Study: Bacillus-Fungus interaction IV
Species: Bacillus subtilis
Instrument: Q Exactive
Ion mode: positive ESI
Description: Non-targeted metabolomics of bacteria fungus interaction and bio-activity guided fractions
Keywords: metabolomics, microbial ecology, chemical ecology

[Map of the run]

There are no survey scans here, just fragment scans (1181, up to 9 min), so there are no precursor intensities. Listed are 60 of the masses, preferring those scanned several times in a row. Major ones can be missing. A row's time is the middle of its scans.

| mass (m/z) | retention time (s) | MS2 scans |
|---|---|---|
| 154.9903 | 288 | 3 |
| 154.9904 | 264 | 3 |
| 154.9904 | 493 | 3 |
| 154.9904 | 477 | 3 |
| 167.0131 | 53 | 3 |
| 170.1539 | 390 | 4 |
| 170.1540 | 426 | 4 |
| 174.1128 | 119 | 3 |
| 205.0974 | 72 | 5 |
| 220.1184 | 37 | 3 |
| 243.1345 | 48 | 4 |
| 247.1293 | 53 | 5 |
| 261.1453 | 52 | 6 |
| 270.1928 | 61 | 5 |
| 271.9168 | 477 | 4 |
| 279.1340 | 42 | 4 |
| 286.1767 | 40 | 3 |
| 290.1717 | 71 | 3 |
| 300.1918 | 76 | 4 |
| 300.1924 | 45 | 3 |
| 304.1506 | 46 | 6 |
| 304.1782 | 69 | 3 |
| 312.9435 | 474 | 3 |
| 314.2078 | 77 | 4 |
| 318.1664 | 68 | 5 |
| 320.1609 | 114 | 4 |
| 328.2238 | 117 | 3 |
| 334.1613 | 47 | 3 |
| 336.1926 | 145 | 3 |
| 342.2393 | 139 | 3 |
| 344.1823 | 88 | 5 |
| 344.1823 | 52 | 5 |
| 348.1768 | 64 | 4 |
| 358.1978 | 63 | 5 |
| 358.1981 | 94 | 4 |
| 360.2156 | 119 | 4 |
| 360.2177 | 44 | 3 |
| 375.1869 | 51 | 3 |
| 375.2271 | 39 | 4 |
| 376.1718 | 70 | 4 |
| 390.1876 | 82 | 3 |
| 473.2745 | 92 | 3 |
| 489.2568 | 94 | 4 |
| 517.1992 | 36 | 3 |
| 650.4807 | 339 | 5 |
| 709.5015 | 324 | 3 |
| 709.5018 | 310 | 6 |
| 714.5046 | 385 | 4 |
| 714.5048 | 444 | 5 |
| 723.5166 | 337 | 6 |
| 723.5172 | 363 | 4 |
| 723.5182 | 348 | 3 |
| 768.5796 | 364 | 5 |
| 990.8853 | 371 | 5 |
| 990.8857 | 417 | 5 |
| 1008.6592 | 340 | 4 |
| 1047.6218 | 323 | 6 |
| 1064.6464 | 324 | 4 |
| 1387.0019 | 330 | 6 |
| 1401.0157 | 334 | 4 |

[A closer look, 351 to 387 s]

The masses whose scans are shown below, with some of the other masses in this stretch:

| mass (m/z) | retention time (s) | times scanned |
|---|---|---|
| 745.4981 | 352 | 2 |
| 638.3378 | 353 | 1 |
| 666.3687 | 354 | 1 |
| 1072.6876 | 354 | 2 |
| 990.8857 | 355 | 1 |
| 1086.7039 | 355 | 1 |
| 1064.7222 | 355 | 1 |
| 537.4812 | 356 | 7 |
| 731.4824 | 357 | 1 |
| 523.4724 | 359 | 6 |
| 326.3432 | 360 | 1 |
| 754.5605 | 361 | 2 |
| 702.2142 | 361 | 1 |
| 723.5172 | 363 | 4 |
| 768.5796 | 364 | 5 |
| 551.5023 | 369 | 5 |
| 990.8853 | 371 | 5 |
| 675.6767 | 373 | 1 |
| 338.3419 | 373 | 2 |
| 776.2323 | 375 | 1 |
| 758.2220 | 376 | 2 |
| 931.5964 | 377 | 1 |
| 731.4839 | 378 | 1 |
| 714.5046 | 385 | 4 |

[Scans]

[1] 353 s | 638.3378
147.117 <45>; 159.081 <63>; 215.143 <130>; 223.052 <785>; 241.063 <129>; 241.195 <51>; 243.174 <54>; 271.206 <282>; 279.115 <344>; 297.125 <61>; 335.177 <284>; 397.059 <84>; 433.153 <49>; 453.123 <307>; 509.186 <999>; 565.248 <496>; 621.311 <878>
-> Precursor loses NH3 to 621.311. [M+NH4]+ of C33H50O7P2; best candidate, uncertain: CC(C)(C)c1ccc(OP2OCC3(CO2)COP(=O)(Oc2ccc(C(C)(C)C)cc2C(C)(C)C)OC3)c(C(C)(C)C)c1.
Structure candidates for C33H50O7P2 [M+NH4]+, most likely first: CC(C)(C)c1ccc(OP2OCC3(CO2)COP(=O)(Oc2ccc(C(C)(C)C)cc2C(C)(C)C)OC3)c(C(C)(C)C)c1, p=54% | other, p=46%

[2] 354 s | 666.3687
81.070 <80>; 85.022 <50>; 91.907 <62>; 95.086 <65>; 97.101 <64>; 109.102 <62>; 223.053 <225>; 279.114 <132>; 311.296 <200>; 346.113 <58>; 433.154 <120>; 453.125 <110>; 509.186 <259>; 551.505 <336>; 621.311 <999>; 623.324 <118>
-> Precursor loses C2H7N to 621.311. Small ions: 97.101 C7H13+, 95.086 C7H11+, 81.070 C6H9+.

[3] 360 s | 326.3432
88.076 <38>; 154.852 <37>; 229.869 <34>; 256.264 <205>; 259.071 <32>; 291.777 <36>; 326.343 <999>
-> Fragment formulas: 256.264 C16H34NO+, 88.076 C4H10NO+. [M+H]+ of C21H43NO; a weak lead is amylamine-C16:0, CCCCCCCCCCCCCCCC(=O)NCCCCC or something close to it.
Structure candidates for C21H43NO [M+H]+, most likely first: amylamine-C16:0, CCCCCCCCCCCCCCCC(=O)NCCCCC, p=23% | other, p=77%

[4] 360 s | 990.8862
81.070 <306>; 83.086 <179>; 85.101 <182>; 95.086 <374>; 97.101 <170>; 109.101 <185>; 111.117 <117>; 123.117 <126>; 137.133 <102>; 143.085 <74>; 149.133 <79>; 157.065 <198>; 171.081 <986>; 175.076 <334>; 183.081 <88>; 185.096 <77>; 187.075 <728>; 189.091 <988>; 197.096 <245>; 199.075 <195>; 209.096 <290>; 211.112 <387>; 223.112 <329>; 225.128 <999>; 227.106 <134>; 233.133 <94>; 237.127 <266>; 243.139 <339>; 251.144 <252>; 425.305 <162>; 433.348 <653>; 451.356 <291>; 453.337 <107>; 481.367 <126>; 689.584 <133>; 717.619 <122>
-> Small ions: 109.101 C8H13+, 95.086 C7H11+, 85.101 C6H13+, 83.086 C6H11+, 81.070 C6H9+.

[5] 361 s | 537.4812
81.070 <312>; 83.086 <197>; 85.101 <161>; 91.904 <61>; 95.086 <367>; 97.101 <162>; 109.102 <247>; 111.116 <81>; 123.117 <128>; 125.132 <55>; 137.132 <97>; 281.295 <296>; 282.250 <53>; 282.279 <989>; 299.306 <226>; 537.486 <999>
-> Small ions: 109.102 C8H13+, 97.101 C7H13+, 95.086 C7H11+, 83.086 C6H11+, 81.070 C6H9+. Formula candidates: C33H65N2OS+, score 0.44.

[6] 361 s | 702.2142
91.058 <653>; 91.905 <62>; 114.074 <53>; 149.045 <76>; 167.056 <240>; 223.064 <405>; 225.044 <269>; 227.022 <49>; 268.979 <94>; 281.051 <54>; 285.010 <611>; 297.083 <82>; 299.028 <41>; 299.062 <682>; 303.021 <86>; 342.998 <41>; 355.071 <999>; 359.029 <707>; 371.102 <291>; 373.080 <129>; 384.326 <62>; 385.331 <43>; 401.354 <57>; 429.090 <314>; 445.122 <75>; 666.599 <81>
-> Likely siloxane background ion.

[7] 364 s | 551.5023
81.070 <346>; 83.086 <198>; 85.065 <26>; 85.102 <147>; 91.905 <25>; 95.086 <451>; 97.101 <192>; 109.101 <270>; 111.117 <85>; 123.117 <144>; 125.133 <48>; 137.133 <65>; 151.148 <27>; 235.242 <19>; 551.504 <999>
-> Peaks explained: 109.101 C8H13+, 95.086 C7H11+, 83.086 C6H11+, 81.070 C6H9+. Tentative composition C35H67O4+. Likely class: Glycerolipids.

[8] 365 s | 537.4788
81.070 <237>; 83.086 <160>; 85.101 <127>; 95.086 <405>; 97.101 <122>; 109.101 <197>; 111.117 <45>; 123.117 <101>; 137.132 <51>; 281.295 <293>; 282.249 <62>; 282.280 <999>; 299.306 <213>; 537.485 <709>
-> Tentative composition C34H63O4+. The selected precursor is its M+2 isotope peak.

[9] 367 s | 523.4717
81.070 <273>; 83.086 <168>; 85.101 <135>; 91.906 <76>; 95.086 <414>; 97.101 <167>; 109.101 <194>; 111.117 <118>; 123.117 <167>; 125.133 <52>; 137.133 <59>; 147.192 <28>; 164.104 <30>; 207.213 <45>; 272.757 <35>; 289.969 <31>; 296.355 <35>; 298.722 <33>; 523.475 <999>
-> Peaks explained: 123.117 C9H15+, 109.101 C8H13+, 97.101 C7H13+, 95.086 C7H11+, 83.086 C6H11+, 81.070 C6H9+. Tentative composition C33H63O4+.

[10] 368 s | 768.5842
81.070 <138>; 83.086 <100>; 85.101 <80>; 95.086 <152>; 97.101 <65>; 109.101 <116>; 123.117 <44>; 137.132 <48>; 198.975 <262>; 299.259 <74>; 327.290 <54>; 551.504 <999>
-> Small ions: 109.101 C8H13+, 95.086 C7H11+, 85.101 C6H13+, 83.086 C6H11+, 81.070 C6H9+.

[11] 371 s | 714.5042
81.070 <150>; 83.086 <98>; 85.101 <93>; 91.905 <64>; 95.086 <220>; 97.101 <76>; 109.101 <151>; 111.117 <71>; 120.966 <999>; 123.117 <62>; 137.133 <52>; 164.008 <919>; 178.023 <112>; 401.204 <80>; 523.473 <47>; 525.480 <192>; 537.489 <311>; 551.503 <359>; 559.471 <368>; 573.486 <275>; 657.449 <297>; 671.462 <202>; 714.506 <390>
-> Precursor loses C2H8NO4P to 573.486. Ion formula C37H74NNaO8P+; adduct and structure open. Likely class: Glycerophospholipids.

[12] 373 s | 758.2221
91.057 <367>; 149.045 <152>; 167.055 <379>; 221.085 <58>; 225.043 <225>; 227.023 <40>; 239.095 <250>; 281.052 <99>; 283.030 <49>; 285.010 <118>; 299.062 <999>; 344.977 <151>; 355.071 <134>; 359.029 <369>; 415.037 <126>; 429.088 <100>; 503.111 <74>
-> Likely siloxane background ion.

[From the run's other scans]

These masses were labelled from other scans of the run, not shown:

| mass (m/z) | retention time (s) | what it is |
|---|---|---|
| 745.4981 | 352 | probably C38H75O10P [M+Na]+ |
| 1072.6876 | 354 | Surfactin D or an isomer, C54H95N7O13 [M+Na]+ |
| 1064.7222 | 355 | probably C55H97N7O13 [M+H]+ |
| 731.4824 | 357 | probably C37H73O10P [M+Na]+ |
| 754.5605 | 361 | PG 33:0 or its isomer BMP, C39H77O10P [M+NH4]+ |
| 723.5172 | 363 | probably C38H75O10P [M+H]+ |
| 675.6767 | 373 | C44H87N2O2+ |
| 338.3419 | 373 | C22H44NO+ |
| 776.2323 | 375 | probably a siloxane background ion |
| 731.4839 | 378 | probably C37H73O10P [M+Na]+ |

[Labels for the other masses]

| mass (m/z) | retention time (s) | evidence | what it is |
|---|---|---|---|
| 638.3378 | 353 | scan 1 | tentatively CC(C)(C)c1ccc(OP2OCC3(CO2)COP(=O)(Oc2ccc(C(C)(C)C)cc2C(C)(C)C)OC3)c(C(C)(C)C)c1, C33H50O7P2 [M+NH4]+, usually a lab contaminant |
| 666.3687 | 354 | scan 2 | not assigned |
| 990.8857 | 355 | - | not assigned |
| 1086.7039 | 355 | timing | probably [M+Na]+ of the molecule that gives 1064.7222 (C55H97N7O13) |
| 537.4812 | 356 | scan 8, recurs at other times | perhaps an isotope peak of C34H63O4+ (perhaps background, or a peak's tail) |
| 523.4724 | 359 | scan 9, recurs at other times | tentatively C33H63O4+ (perhaps background, or a peak's tail) |
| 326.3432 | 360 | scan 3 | tentatively amylamine-C16:0 or an isomer, C21H43NO [M+H]+, usually a lab contaminant |
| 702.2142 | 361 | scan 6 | probably a siloxane background ion |
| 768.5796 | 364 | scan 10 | not assigned |
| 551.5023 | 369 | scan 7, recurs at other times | tentatively C35H67O4+ (perhaps background, or a peak's tail) |
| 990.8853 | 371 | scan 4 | not assigned |
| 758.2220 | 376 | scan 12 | probably a siloxane background ion |
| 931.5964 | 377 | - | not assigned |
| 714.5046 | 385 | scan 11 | C37H74NNaO8P+ |

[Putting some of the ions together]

- At 355 s, 2 masses probably come from one molecule, C55H97N7O13: 1064.7222 [M+H]+ and 1086.7039 [M+Na]+.